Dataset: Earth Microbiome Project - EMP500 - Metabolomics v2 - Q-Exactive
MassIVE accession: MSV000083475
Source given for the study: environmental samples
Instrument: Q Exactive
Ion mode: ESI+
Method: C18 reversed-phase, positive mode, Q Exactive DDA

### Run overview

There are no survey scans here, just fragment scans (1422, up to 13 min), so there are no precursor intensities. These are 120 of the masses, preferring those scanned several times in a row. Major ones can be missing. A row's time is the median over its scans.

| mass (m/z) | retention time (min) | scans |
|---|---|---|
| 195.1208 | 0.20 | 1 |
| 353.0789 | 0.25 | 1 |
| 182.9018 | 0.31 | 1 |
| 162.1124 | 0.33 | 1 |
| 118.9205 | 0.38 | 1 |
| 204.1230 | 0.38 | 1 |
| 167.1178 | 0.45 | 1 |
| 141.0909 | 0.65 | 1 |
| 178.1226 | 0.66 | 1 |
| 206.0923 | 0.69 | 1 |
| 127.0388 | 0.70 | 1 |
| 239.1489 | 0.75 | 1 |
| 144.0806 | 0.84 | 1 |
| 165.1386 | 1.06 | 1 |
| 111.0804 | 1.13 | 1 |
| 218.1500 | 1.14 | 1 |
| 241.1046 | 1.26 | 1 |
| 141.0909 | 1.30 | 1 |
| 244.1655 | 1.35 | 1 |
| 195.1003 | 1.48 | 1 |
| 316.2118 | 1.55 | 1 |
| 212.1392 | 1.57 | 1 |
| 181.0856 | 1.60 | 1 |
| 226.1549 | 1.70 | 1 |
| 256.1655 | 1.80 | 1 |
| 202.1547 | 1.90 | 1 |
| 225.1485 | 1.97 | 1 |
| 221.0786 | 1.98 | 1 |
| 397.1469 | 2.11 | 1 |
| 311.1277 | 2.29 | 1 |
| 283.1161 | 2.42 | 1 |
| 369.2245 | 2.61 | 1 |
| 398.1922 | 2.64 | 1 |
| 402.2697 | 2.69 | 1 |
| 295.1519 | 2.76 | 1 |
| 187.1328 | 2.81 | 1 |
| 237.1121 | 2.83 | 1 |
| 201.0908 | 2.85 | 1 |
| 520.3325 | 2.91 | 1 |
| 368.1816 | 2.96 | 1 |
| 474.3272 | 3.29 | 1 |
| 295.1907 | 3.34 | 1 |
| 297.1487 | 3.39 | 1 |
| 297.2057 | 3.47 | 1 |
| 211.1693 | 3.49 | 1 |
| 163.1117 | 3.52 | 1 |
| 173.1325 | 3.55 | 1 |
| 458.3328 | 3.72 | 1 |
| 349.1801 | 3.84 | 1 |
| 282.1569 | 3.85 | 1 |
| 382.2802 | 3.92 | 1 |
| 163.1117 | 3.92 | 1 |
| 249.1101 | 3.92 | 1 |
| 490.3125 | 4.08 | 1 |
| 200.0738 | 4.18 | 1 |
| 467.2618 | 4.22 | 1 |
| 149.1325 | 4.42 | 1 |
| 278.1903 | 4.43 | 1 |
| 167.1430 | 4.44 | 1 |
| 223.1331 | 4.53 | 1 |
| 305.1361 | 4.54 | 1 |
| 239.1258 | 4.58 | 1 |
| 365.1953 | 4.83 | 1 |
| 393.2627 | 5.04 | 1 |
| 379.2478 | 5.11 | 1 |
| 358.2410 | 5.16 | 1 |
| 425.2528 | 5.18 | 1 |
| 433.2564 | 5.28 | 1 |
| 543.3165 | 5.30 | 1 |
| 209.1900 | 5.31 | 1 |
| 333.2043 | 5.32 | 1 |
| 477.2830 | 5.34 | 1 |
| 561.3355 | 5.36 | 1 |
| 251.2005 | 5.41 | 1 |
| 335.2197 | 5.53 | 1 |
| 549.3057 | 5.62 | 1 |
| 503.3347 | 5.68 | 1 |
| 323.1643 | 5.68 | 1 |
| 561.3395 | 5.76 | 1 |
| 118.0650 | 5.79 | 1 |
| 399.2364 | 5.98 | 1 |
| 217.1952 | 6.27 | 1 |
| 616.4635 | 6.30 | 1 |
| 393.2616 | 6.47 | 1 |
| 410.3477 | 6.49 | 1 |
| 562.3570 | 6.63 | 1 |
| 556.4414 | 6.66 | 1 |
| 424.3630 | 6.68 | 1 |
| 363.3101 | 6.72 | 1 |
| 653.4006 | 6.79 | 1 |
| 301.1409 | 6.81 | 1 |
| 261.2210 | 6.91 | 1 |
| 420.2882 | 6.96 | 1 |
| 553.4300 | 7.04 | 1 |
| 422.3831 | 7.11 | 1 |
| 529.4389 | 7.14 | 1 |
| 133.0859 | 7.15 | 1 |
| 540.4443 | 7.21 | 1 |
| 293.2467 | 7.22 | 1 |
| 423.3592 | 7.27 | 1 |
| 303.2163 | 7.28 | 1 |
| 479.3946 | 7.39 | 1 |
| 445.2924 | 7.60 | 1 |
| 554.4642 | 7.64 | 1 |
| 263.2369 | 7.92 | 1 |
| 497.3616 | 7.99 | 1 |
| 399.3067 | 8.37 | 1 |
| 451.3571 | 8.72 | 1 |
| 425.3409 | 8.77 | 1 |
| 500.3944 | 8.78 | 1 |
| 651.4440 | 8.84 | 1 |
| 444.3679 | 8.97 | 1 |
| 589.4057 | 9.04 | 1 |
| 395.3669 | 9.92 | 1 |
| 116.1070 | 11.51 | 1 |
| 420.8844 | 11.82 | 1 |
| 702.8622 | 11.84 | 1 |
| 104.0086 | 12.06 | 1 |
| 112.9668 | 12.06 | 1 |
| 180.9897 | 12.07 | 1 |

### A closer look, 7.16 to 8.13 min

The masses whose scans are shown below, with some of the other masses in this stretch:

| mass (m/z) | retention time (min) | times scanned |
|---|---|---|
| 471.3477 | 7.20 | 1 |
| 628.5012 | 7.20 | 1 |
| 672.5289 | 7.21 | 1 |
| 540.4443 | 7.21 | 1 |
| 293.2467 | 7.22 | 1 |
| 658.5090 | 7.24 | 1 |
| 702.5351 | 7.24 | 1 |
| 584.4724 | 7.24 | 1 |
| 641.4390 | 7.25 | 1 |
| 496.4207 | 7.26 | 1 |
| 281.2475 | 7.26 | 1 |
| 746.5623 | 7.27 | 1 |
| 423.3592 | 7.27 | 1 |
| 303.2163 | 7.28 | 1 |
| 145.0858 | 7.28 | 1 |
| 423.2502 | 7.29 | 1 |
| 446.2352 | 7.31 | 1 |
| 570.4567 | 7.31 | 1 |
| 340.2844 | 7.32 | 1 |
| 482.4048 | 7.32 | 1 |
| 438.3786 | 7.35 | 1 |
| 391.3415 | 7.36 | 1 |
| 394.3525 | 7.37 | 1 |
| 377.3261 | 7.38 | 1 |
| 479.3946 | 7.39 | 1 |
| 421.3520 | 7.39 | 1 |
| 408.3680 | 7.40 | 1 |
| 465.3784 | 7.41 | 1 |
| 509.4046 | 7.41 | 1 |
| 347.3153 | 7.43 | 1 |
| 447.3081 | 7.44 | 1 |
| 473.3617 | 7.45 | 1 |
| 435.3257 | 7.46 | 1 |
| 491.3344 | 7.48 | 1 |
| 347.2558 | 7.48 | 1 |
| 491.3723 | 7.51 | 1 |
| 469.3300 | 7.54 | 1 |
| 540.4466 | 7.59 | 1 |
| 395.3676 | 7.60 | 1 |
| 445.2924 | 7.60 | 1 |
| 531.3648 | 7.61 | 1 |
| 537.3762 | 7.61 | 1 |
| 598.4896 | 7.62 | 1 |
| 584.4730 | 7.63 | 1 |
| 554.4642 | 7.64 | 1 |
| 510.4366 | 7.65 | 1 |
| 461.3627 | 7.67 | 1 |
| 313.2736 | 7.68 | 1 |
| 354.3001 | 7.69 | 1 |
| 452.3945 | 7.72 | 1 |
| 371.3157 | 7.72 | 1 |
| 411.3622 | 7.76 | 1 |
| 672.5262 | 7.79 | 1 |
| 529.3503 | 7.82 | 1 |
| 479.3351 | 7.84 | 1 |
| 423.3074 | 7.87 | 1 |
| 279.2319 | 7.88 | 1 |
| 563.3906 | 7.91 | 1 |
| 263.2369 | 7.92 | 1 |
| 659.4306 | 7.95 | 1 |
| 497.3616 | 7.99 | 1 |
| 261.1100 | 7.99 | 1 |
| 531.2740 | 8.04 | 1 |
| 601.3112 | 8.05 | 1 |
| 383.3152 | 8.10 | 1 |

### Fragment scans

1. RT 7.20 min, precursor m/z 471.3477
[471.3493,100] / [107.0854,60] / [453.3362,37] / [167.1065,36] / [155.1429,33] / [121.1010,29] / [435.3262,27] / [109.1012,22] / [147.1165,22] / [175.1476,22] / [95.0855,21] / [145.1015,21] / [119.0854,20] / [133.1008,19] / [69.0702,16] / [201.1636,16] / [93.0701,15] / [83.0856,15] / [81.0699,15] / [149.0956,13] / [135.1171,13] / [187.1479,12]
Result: Composition C30H47O4+; not identified further.
Assigned peaks: 69.0702 C5H9+; 81.0699 C6H9+; 83.0856 C6H11+; 93.0701 C7H9+; 95.0855 C7H11+; 107.0854 C8H11+; 109.1012 C8H13+; 119.0854 C9H11+; 121.1010 C9H13+; 133.1008 C10H13+; 135.1171 C10H15+; 145.1015 C11H13+; 147.1165 C11H15+; 149.0956 C10H13O+; 155.1429 C10H19O+; 167.1065 C10H15O2+; 175.1476 C13H19+; 187.1479 C14H19+; 201.1636 C15H21+; 435.3262 C30H43O2+ (2 H2O lost); 453.3362 C30H45O3+ (H2O lost); 471.3493 C30H47O4+ precursor
Candidates for C30H46O4 [M+H]+, with the chance of each: enoxolone, CC1(C(=O)O)CCC2(C)CCC3(C)C(=CC(=O)C4C5(C)CCC(O)C(C)(C)C5CCC43C)C2C1: 17%; CC1C(=O)CC(=O)C2C1(C)CCC1C23CCC2(C)C4CC(C)(C)CCC4(C)CC(O)C12COC3: 6%; CC1=C(O)C(=O)CC2C1(C)CCC1C2(C)CCC2(C)C3CC(C)(C(=O)O)CCC3(C)CCC12C: 6%; CC1C(=O)CCC2C3(C)CCC4(C)C5CC(C)(C)C(=O)CC5(C)C(=O)CC4(C)C3CC(O)C12C: 4%; 3beta-3,24-Dihydroxy-9(11),12-oleanadien-30-oic acid, CC1(C(=O)O)CCC2(C)CCC3(C)C(=CC=C4C5(C)CCC(O)C(C)(CO)C5CCC43C)C2C1: 4%; none of these: 63%

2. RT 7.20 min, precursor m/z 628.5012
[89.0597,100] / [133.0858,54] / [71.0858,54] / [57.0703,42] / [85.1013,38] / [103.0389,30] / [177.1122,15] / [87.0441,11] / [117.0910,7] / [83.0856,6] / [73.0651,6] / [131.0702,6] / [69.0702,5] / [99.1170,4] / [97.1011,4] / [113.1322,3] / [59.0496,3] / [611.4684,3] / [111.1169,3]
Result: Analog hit: Polidocanol | CCCCCCCCCCCCOCCOCCOCCOCCOCCOCCOCCOCCOCCO | [M+NH4]+ | delta +28.0313 | +C2H4. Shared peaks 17, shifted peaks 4. So [M+NH4]+ of C32H66O10. Most simply C2H4 more (chain two carbons longer, or two methyls), position undetermined. The scaffold is a hypothesis.
Assigned peaks: 57.0703 C4H9+; 69.0702 C5H9+; 71.0858 C5H11+; 73.0651 C4H9O+; 83.0856 C6H11+; 85.1013 C6H13+; 87.0441 C4H7O2+; 89.0597 C4H9O2+; 97.1011 C7H13+; 99.1170 C7H15+; 111.1169 C8H15+; 113.1322 C8H17+; 117.0910 C6H13O2+; 131.0702 C6H11O3+; 133.0858 C6H13O3+; 177.1122 C8H17O4+

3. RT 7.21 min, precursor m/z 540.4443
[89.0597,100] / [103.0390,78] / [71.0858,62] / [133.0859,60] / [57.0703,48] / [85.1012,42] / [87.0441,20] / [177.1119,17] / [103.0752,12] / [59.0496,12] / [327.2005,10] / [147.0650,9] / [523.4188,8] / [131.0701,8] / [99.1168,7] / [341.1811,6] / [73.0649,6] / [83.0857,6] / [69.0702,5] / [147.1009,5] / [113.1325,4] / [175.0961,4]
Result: C28H62NO8+; most likely C28H58O8 as [M+NH4]+. No structure assigned. Likely class: Organooxygen compounds.
Assigned peaks: 57.0703 C4H9+; 59.0496 C3H7O+; 69.0702 C5H9+; 71.0858 C5H11+; 73.0649 C4H9O+; 83.0857 C6H11+; 85.1012 C6H13+; 87.0441 C4H7O2+; 99.1168 C7H15+; 103.0390 C4H7O3+; 103.0752 C5H11O2+; 113.1325 C8H17+; 131.0701 C6H11O3+; 147.0650 C6H11O4+; 147.1009 C7H15O3+; 175.0961 C8H15O4+; 327.2005 C14H31O8+; 523.4188 C28H59O8+ (NH3 lost)
Candidates for C28H58O8 [M+NH4]+, with the chance of each: CCCCCCCCCCCCCCOCCOCCOCCOCCOCCOCCOCCO: 48%; none of these: 52%

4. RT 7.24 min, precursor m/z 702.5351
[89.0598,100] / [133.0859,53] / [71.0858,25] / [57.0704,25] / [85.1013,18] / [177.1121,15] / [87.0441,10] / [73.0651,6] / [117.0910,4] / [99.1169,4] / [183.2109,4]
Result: C35H76NO12+; most likely C35H72O12 as [M+NH4]+. No structure assigned. Likely class: Organooxygen compounds.
Assigned peaks: 57.0704 C4H9+; 71.0858 C5H11+; 73.0651 C4H9O+; 85.1013 C6H13+; 87.0441 C4H7O2+; 89.0598 C4H9O2+; 117.0910 C6H13O2+; 133.0859 C6H13O3+; 177.1121 C8H17O4+

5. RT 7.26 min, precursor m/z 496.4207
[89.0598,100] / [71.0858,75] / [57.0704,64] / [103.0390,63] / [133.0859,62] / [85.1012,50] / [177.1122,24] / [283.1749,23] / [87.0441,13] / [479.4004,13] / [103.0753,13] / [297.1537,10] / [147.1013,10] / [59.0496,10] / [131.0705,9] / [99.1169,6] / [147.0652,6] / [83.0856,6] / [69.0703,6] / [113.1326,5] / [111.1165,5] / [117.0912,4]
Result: C26H58NO7+; most likely C26H54O7 as [M+NH4]+. No structure assigned. Likely class: Organooxygen compounds.
Assigned peaks: 57.0704 C4H9+; 59.0496 C3H7O+; 69.0703 C5H9+; 71.0858 C5H11+; 83.0856 C6H11+; 85.1012 C6H13+; 87.0441 C4H7O2+; 99.1169 C7H15+; 103.0390 C4H7O3+; 103.0753 C5H11O2+; 111.1165 C8H15+; 113.1326 C8H17+; 117.0912 C6H13O2+; 131.0705 C6H11O3+; 147.0652 C6H11O4+; 147.1013 C7H15O3+; 283.1749 C12H27O7+
Candidates for C26H54O7 [M+NH4]+, with the chance of each: 3,6,9,12,15,18-Hexaoxadotriacontan-1-ol, CCCCCCCCCCCCCCOCCOCCOCCOCCOCCOCCO: 48%; none of these: 52%

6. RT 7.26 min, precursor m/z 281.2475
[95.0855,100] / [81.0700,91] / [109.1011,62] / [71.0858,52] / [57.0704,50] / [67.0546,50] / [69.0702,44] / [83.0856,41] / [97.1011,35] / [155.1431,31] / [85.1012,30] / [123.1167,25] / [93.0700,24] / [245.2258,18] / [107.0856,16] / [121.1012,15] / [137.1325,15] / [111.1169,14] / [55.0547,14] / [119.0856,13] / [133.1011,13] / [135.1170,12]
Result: Composition C18H33O2+; not identified further.
Assigned peaks: 55.0547 C4H7+; 57.0704 C4H9+; 67.0546 C5H7+; 69.0702 C5H9+; 71.0858 C5H11+; 81.0700 C6H9+; 83.0856 C6H11+ (C12H22O2 lost); 85.1012 C6H13+ (C12H20O2 lost); 93.0700 C7H9+ (C11H24O2 lost); 95.0855 C7H11+ (C11H22O2 lost); 97.1011 C7H13+ (C11H20O2 lost); 107.0856 C8H11+ (C10H22O2 lost); 109.1011 C8H13+ (C10H20O2 lost); 111.1169 C8H15+ (C10H18O2 lost); 119.0856 C9H11+; 121.1012 C9H13+ (C9H20O2 lost); 123.1167 C9H15+ (C9H18O2 lost); 133.1011 C10H13+; 135.1170 C10H15+ (C8H18O2 lost); 137.1325 C10H17+ (C8H16O2 lost); 155.1431 C10H19O+ (C8H14O lost); 245.2258 C18H29+ (2 H2O lost)

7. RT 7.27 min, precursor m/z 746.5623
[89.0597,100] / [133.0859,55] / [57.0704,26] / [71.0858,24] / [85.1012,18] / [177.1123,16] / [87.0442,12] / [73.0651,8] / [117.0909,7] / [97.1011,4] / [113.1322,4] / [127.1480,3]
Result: C37H80NO13+; most likely C37H76O13 as [M+NH4]+. No structure assigned. Likely class: Organooxygen compounds.
Assigned peaks: 57.0704 C4H9+; 71.0858 C5H11+; 73.0651 C4H9O+; 85.1012 C6H13+; 87.0442 C4H7O2+; 89.0597 C4H9O2+; 117.0909 C6H13O2+; 133.0859 C6H13O3+; 177.1123 C8H17O4+

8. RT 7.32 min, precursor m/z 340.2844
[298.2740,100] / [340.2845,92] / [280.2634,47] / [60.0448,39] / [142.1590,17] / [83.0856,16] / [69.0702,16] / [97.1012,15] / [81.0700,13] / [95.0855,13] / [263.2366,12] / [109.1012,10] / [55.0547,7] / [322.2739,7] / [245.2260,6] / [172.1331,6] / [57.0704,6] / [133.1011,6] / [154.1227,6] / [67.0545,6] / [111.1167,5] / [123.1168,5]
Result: C20H38NO3+; most likely C20H37NO3 as [M+H]+. No structure assigned. Likely class: Fatty Acyls.
Assigned peaks: 55.0547 C4H7+; 57.0704 C4H9+; 60.0448 C2H6NO+; 67.0545 C5H7+; 69.0702 C5H9+; 81.0700 C6H9+; 83.0856 C6H11+; 95.0855 C7H11+; 97.1012 C7H13+; 109.1012 C8H13+; 111.1167 C8H15+; 123.1168 C9H15+; 133.1011 C10H13+; 142.1590 C9H20N+ (C11H18O3 lost); 154.1227 C9H16NO+ (C11H22O2 lost); 172.1331 C9H18NO2+ (C11H20O lost); 245.2260 C18H29+; 263.2366 C18H31O+ (C2H7NO2 lost); 280.2634 C18H34NO+ (C2H4O2 lost); 298.2740 C18H36NO2+ (C2H2O lost); 322.2739 C20H36NO2+ (H2O lost); 340.2845 C20H38NO3+ precursor

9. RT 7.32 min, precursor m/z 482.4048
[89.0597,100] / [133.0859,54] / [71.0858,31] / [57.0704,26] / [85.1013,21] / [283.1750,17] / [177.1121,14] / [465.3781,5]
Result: C25H56NO7+; most likely C25H52O7 as [M+NH4]+. No structure assigned. Likely class: Organooxygen compounds.
Assigned peaks: 57.0704 C4H9+; 71.0858 C5H11+; 85.1013 C6H13+; 283.1750 C12H27O7+ (C13H29N lost); 465.3781 C25H53O7+ (NH3 lost)

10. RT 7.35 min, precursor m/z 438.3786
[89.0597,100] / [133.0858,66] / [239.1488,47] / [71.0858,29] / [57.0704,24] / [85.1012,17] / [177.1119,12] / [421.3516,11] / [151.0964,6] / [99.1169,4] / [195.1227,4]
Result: C23H52NO6+; most likely C23H48O6 as [M+NH4]+. No structure assigned. Likely class: Organooxygen compounds.
Assigned peaks: 57.0704 C4H9+; 71.0858 C5H11+; 85.1012 C6H13+; 99.1169 C7H15+; 151.0964 C6H15O4+; 195.1227 C8H19O5+; 239.1488 C10H23O6+ (C13H29N lost); 421.3516 C23H49O6+ (NH3 lost)

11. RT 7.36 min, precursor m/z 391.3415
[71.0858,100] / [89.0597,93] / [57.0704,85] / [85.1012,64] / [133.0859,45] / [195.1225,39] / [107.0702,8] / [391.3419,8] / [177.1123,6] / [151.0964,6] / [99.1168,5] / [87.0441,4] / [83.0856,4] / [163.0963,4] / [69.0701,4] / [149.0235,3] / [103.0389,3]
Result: Composition C22H47O5+; not identified further. Likely class: Organooxygen compounds.
Assigned peaks: 57.0704 C4H9+; 71.0858 C5H11+; 85.1012 C6H13+; 87.0441 C4H7O2+; 99.1168 C7H15+; 107.0702 C4H11O3+; 151.0964 C6H15O4+; 195.1225 C8H19O5+ (C14H28 lost); 391.3419 C22H47O5+ precursor

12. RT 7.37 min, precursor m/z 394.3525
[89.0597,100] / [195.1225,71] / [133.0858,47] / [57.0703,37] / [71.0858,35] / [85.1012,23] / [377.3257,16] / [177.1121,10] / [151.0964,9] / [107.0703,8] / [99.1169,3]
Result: C21H48NO5+; most likely C21H44O5 as [M+NH4]+. No structure assigned. Likely class: Organooxygen compounds.
Assigned peaks: 57.0703 C4H9+; 71.0858 C5H11+; 85.1012 C6H13+; 107.0703 C4H11O3+; 151.0964 C6H15O4+; 195.1225 C8H19O5+ (C13H29N lost); 377.3257 C21H45O5+ (NH3 lost)

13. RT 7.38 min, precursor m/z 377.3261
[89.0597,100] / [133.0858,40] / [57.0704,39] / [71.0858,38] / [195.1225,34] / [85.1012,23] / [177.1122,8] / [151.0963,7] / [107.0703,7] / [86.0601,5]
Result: Comes out with scan 12, and together they fit one molecule, C21H44O5, as [M+NH4]+ there and [M+H]+ here. That would make the ion C21H45O5+.
Assigned peaks: 57.0704 C4H9+; 71.0858 C5H11+; 85.1012 C6H13+; 107.0703 C4H11O3+; 151.0963 C6H15O4+; 195.1225 C8H19O5+ (C13H26 lost)

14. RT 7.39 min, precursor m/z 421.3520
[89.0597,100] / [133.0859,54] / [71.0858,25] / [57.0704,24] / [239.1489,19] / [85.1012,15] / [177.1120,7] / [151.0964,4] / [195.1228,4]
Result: Appears at about the same time as scan 10, and the two masses fit one molecule, C23H48O6, as [M+NH4]+ there and [M+H]+ here. That would make the ion C23H49O6+.
Assigned peaks: 57.0704 C4H9+; 71.0858 C5H11+; 85.1012 C6H13+; 151.0964 C6H15O4+; 239.1489 C10H23O6+ (C13H26 lost)
Candidates for C23H48O6 [M+H]+, with the chance of each: 2-[2-[2-[2-(2-tridecoxyethoxy)ethoxy]ethoxy]ethoxy]ethanol, CCCCCCCCCCCCCOCCOCCOCCOCCOCCO: 48%; none of these: 52%

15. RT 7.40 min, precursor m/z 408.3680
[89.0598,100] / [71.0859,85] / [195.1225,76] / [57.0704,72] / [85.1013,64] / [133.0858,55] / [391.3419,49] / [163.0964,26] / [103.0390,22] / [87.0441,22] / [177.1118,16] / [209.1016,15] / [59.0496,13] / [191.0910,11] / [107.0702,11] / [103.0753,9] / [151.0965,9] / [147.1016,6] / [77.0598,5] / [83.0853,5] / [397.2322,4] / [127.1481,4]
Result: Tentatively 2-[2-[2-(2-tetradecoxyethoxy)ethoxy]ethoxy]ethanol, CCCCCCCCCCCCCCOCCOCCOCCOCCO or a related isomer (C22H46O5, [M+NH4]+). Likely class: Organooxygen compounds.
Assigned peaks: 57.0704 C4H9+; 59.0496 C3H7O+; 71.0859 C5H11+; 77.0598 C3H9O2+; 83.0853 C6H11+; 85.1013 C6H13+; 87.0441 C4H7O2+; 103.0390 C4H7O3+; 103.0753 C5H11O2+; 107.0702 C4H11O3+; 147.1016 C7H15O3+; 151.0965 C6H15O4+; 163.0964 C7H15O4+; 195.1225 C8H19O5+; 391.3419 C22H47O5+ (NH3 lost)

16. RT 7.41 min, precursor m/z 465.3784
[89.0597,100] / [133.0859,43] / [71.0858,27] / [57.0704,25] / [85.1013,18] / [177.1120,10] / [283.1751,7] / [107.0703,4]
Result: C25H53O7+; most likely C25H52O7 as [M+H]+. No structure assigned. Likely class: Organooxygen compounds.
Assigned peaks: 57.0704 C4H9+; 71.0858 C5H11+; 85.1013 C6H13+; 283.1751 C12H27O7+ (C13H26 lost)

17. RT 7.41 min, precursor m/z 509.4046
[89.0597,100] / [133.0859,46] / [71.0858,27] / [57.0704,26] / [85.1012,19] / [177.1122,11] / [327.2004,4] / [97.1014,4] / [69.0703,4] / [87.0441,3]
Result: C27H57O8+; most likely C27H56O8 as [M+H]+. No structure assigned. Likely class: Organooxygen compounds.
Assigned peaks: 57.0704 C4H9+; 71.0858 C5H11+; 85.1012 C6H13+; 97.1014 C7H13+; 327.2004 C14H31O8+ (C13H26 lost)

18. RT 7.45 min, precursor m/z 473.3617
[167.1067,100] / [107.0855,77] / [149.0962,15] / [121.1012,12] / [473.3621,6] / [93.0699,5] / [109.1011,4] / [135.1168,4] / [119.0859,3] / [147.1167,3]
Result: Composition C30H49O4+; not identified further.
Assigned peaks: 93.0699 C7H9+; 107.0855 C8H11+; 109.1011 C8H13+; 121.1012 C9H13+; 149.0962 C10H13O+; 167.1067 C10H15O2+; 473.3621 C30H49O4+ precursor

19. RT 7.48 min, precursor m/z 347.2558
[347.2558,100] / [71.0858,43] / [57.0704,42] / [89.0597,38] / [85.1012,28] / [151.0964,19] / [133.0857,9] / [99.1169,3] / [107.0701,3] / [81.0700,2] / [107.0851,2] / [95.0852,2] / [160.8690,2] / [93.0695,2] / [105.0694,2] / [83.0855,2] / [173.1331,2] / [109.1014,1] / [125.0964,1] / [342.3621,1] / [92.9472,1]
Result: Composition C20H36NaO3+; not identified further. This ion alone may not settle the call.
Assigned peaks: 57.0704 C4H9+; 71.0858 C5H11+; 81.0700 C6H9+; 85.1012 C6H13+; 95.0852 C7H11+; 99.1169 C7H15+; 107.0701 C4H11O3+; 107.0851 C8H11+; 347.2558 C20H36NaO3+ precursor

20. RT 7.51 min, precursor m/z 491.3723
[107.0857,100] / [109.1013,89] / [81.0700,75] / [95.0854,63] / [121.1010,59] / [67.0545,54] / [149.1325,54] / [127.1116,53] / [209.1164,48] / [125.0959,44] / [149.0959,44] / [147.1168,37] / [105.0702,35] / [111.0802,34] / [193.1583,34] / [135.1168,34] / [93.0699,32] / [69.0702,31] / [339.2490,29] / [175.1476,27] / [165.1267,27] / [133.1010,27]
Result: Composition C30H51O5+; not identified further.
Assigned peaks: 67.0545 C5H7+; 69.0702 C5H9+; 81.0700 C6H9+; 93.0699 C7H9+; 95.0854 C7H11+; 105.0702 C8H9+; 107.0857 C8H11+; 109.1013 C8H13+; 111.0802 C7H11O+; 121.1010 C9H13+; 125.0959 C8H13O+; 127.1116 C8H15O+; 133.1010 C10H13+; 135.1168 C10H15+; 147.1168 C11H15+; 149.0959 C10H13O+; 149.1325 C11H17+; 165.1267 C11H17O+; 175.1476 C13H19+; 193.1583 C13H21O+; 209.1164 C12H17O3+

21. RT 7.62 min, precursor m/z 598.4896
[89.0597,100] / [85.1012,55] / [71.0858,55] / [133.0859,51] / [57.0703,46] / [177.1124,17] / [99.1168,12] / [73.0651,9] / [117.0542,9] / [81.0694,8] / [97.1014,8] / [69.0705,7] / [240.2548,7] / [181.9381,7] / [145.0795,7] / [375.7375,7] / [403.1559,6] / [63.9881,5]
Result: C31H68NO9+; most likely C31H64O9 as [M+NH4]+. No structure assigned. Likely class: Organooxygen compounds.
Assigned peaks: 57.0703 C4H9+; 69.0705 C5H9+; 71.0858 C5H11+; 73.0651 C4H9O+; 81.0694 C6H9+; 85.1012 C6H13+; 97.1014 C7H13+; 99.1168 C7H15+; 117.0542 C5H9O3+

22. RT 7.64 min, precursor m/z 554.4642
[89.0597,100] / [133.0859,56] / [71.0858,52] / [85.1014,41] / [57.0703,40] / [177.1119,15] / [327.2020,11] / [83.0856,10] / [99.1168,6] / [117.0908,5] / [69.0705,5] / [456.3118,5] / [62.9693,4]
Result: C29H64NO8+; most likely C29H60O8 as [M+NH4]+. No structure assigned. Likely class: Organooxygen compounds.
Assigned peaks: 57.0703 C4H9+; 69.0705 C5H9+; 71.0858 C5H11+; 83.0856 C6H11+; 85.1014 C6H13+; 99.1168 C7H15+; 117.0908 C6H13O2+; 327.2020 C14H31O8+

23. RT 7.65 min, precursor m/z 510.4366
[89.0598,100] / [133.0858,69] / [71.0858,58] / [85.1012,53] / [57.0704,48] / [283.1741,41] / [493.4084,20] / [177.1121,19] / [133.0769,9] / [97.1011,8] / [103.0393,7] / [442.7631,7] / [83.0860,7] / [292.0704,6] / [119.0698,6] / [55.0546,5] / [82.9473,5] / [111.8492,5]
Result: C27H60NO7+; most likely C27H56O7 as [M+NH4]+. No structure assigned. Likely class: Organooxygen compounds.
Assigned peaks: 55.0546 C4H7+; 57.0704 C4H9+; 71.0858 C5H11+; 83.0860 C6H11+; 85.1012 C6H13+; 97.1011 C7H13+; 103.0393 C4H7O3+; 119.0698 C5H11O3+; 283.1741 C12H27O7+; 493.4084 C27H57O7+ (NH3 lost)
Candidates for C27H56O7 [M+NH4]+, with the chance of each: CCCCCCCCCCCCCCCOCCOCCOCCOCCOCCOCCO: 52%; none of these: 48%

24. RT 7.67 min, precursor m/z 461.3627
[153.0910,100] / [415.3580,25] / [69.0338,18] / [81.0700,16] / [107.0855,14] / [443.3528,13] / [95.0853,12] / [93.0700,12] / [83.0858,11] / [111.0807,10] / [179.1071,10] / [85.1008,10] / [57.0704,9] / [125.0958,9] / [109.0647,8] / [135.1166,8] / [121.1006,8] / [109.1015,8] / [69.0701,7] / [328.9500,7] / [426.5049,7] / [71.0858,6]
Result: Composition C29H49O4+; not identified further.
Assigned peaks: 57.0704 C4H9+; 69.0338 C4H5O+; 69.0701 C5H9+; 71.0858 C5H11+; 81.0700 C6H9+; 83.0858 C6H11+; 85.1008 C6H13+; 93.0700 C7H9+; 95.0853 C7H11+; 107.0855 C8H11+; 109.0647 C7H9O+; 109.1015 C8H13+; 111.0807 C7H11O+; 121.1006 C9H13+; 125.0958 C8H13O+; 135.1166 C10H15+; 153.0910 C9H13O2+; 179.1071 C11H15O2+; 415.3580 C28H47O2+ (CH2O2 lost); 443.3528 C29H47O3+ (H2O lost)

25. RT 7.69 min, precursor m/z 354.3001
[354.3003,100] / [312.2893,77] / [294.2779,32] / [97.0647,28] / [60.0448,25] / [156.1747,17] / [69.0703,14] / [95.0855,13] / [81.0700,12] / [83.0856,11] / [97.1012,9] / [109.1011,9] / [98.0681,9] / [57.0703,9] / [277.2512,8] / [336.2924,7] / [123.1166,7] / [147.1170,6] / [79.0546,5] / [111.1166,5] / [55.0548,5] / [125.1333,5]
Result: Composition C21H40NO3+; not identified further.
Assigned peaks: 55.0548 C4H7+; 57.0703 C4H9+; 60.0448 C2H6NO+; 69.0703 C5H9+; 79.0546 C6H7+; 81.0700 C6H9+; 83.0856 C6H11+; 95.0855 C7H11+; 97.0647 C6H9O+; 97.1012 C7H13+; 109.1011 C8H13+; 111.1166 C8H15+; 123.1166 C9H15+; 125.1333 C9H17+; 147.1170 C11H15+; 156.1747 C10H22N+ (C11H18O3 lost); 312.2893 C19H38NO2+ (C2H2O lost); 354.3003 C21H40NO3+ precursor

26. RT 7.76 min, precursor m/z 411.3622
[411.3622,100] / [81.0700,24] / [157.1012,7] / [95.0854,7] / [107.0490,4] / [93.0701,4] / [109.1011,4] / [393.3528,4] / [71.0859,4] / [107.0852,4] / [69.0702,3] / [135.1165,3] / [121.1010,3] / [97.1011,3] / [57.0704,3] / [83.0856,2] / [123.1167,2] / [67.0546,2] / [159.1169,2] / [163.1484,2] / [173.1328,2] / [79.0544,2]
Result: C29H47O+; most likely C29H46O as [M+H]+. No structure assigned. Likely class: Steroids and steroid derivatives.
Assigned peaks: 57.0704 C4H9+; 67.0546 C5H7+; 69.0702 C5H9+; 71.0859 C5H11+; 79.0544 C6H7+; 81.0700 C6H9+; 83.0856 C6H11+; 93.0701 C7H9+; 95.0854 C7H11+; 97.1011 C7H13+; 107.0490 C7H7O+; 107.0852 C8H11+; 109.1011 C8H13+; 121.1010 C9H13+; 123.1167 C9H15+; 135.1165 C10H15+; 157.1012 C12H13+; 159.1169 C12H15+; 163.1484 C12H19+; 173.1328 C13H17+; 411.3622 C29H47O+ precursor
Candidates, with the chance of each: Stigmasta-3,5-dien-7-one, CCC(CCC(C)C1CCC2C3C(=O)C=C4C=CCCC4(C)C3CCC12C)C(C)C as [M+H]+: 32%; CCC(CCC(C)C1CCC2C3C(=O)C=C4CC(O)CCC4(C)C3CCC12C)C(C)C as [M+H-H2O]+: 6%; Stigmasta-4,6-dien-3-one, CCC(CCC(C)C1CCC2C3C=CC4=CC(=O)CCC4(C)C3CCC12C)C(C)C as [M+H]+: 4%; none of these: 58%

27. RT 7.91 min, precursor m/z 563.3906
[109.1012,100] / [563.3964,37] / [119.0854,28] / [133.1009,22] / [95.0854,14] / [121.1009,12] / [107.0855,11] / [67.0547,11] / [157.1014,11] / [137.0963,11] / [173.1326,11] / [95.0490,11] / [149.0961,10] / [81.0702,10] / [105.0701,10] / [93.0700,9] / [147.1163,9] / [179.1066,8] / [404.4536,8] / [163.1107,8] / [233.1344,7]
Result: Best ion formula, uncertain: C40H51O2+.
Assigned peaks: 67.0547 C5H7+; 81.0702 C6H9+; 93.0700 C7H9+; 95.0490 C6H7O+; 95.0854 C7H11+; 105.0701 C8H9+; 107.0855 C8H11+; 109.1012 C8H13+; 119.0854 C9H11+; 121.1009 C9H13+; 133.1009 C10H13+; 137.0963 C9H13O+; 147.1163 C11H15+; 149.0961 C10H13O+; 157.1014 C12H13+; 163.1107 C11H15O+; 173.1326 C13H17+; 179.1066 C11H15O2+
Candidates for C40H52O3 [M+H-H2O]+, with the chance of each: CC(C#CC1=C(C)C=CCC1(C)C)=CC=CC(C)=CC=CC=C(C)C=CC=C(C)C(O)=CC(=O)C1(C)CC(O)CC1(C)C (in silico): 7%; CC(C#CC1=C(C)C=CCC1(C)C)=CC=CC(C)=CC=CC=C(C)C=CC=C(C)C(=O)CC1(O)C(C)CC(=O)CC1(C)C (in silico): 5%; none of these: 88%

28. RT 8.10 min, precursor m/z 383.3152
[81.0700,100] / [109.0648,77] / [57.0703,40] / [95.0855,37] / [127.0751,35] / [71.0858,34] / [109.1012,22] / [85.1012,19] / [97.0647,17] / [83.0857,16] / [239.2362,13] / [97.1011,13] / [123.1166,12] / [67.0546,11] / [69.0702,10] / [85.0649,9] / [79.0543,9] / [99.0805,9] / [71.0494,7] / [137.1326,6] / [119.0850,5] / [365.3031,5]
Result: Best ion formula, uncertain: C23H43O4+.
Assigned peaks: 57.0703 C4H9+; 67.0546 C5H7+; 69.0702 C5H9+; 71.0494 C4H7O+; 71.0858 C5H11+; 79.0543 C6H7+; 81.0700 C6H9+; 83.0857 C6H11+; 85.0649 C5H9O+; 85.1012 C6H13+; 95.0855 C7H11+; 97.0647 C6H9O+; 97.1011 C7H13+; 99.0805 C6H11O+; 109.0648 C7H9O+; 109.1012 C8H13+; 119.0850 C9H11+; 123.1166 C9H15+; 127.0751 C7H11O2+; 137.1326 C10H17+; 239.2362 C16H31O+ (C7H12O3 lost)

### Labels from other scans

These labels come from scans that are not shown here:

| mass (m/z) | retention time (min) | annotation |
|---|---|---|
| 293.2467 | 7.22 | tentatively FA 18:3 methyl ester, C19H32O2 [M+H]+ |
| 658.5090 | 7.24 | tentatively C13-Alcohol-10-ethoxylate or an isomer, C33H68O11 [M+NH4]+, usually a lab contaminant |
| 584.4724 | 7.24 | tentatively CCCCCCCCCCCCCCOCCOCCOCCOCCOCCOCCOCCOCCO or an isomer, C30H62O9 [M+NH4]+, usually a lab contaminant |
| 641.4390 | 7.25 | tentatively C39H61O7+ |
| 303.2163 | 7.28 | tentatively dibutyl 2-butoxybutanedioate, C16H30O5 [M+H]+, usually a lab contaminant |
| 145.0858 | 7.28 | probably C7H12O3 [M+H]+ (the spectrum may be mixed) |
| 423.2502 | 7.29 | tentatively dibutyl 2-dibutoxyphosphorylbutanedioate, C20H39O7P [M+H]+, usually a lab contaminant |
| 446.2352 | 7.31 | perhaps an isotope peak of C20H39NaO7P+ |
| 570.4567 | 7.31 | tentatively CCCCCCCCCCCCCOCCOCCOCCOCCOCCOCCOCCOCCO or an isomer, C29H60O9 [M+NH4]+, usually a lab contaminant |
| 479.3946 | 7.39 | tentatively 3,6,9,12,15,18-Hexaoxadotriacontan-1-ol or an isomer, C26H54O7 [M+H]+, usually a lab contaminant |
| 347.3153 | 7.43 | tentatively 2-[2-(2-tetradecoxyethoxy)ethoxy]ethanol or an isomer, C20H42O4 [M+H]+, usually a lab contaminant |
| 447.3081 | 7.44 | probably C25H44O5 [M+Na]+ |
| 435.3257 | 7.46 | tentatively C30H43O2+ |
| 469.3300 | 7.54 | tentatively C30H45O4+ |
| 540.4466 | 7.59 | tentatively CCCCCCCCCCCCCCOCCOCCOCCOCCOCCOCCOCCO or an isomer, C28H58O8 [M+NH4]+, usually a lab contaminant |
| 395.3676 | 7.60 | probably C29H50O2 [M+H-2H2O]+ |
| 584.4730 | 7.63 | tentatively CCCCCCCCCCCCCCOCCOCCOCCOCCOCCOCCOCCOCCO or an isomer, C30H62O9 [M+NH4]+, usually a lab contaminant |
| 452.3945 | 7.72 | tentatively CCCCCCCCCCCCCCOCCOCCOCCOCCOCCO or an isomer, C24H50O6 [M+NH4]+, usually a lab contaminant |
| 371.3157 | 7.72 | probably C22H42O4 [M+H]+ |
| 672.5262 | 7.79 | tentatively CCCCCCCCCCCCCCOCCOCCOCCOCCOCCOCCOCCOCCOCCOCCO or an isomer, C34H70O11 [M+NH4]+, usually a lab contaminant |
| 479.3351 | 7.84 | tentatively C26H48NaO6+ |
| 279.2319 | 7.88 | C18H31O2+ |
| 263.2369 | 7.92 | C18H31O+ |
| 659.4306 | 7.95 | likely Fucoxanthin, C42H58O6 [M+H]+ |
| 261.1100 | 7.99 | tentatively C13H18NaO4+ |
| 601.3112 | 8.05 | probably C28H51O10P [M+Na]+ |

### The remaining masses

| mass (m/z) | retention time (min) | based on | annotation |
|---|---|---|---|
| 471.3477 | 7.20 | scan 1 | C30H47O4+ |
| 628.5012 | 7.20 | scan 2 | probably C32H66O10 [M+NH4]+, in a PEG-type series, so probably a contaminant |
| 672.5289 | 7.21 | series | likely a PEG-type polymer or detergent, in a series with steps of C2H4O |
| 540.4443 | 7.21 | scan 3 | probably C28H58O8 [M+NH4]+, in a PEG-type series, so probably a contaminant |
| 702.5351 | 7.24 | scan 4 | probably C35H72O12 [M+NH4]+ |
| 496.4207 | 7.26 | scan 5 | probably C26H54O7 [M+NH4]+, in a PEG-type series, so probably a contaminant |
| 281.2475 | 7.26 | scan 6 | C18H33O2+ |
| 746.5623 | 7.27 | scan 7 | probably C37H76O13 [M+NH4]+ |
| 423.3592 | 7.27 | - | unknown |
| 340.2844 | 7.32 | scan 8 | probably C20H37NO3 [M+H]+ |
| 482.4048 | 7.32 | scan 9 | probably C25H52O7 [M+NH4]+, in a PEG-type series, so probably a contaminant |
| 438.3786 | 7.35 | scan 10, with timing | probably [M+NH4]+ of the molecule that gives 421.3520 (C23H48O6), in a PEG-type series, so probably a contaminant |
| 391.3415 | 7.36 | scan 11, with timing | probably [M+H]+ of the molecule that gives 408.3680 (C22H46O5), usually a lab contaminant |
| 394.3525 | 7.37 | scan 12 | probably C21H44O5 [M+NH4]+, in a PEG-type series, so probably a contaminant |
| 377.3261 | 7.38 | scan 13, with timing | probably [M+H]+ of the molecule that gives 394.3525 (C21H44O5), in a PEG-type series, so probably a contaminant |
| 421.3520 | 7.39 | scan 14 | probably C23H48O6 [M+H]+, in a PEG-type series, so probably a contaminant |
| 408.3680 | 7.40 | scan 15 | tentatively 2-[2-[2-(2-tetradecoxyethoxy)ethoxy]ethoxy]ethanol or an isomer, C22H46O5 [M+NH4]+, usually a lab contaminant |
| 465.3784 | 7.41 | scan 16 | probably C25H52O7 [M+H]+, in a PEG-type series, so probably a contaminant |
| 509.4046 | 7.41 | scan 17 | probably C27H56O8 [M+H]+, in a PEG-type series, so probably a contaminant |
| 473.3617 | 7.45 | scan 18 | C30H49O4+ |
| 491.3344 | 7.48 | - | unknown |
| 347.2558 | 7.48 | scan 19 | probably C20H36NaO3+ |
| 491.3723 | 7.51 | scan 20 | C30H51O5+ |
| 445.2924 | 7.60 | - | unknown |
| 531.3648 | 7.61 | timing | probably [M+K]+ of the molecule that gives 510.4366 (C27H56O7) |
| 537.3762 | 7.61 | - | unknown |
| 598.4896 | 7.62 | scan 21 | probably C31H64O9 [M+NH4]+ |
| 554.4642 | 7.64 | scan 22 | probably C29H60O8 [M+NH4]+ |
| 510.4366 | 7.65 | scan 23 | probably C27H56O7 [M+NH4]+ |
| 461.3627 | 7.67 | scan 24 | C29H49O4+ |
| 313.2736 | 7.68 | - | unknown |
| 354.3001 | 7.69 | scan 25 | C21H40NO3+ |
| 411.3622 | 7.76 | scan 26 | probably C29H46O [M+H]+ |
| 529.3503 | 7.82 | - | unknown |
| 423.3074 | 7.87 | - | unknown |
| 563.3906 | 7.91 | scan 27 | tentatively C40H51O2+ |
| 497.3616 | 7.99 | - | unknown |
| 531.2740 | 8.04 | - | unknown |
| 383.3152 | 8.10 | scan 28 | tentatively C23H43O4+ |

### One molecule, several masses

- At 7.37 min, 2 masses probably come from one molecule, C21H44O5, in a PEG-type series, so probably a contaminant: 394.3525 [M+NH4]+ and 377.3261 [M+H]+.
- At 7.39 min, 2 masses probably come from one molecule, C23H48O6, in a PEG-type series, so probably a contaminant: 421.3520 [M+H]+ and 438.3786 [M+NH4]+.
- At 7.40 min, 2 masses probably come from one molecule, tentatively 2-[2-[2-(2-tetradecoxyethoxy)ethoxy]ethoxy]ethanol or an isomer (C22H46O5), usually a lab contaminant: 408.3680 [M+NH4]+ and 391.3415 [M+H]+.
- At 7.65 min, 2 masses probably come from one molecule, C27H56O7: 510.4366 [M+NH4]+ and 531.3648 [M+K]+.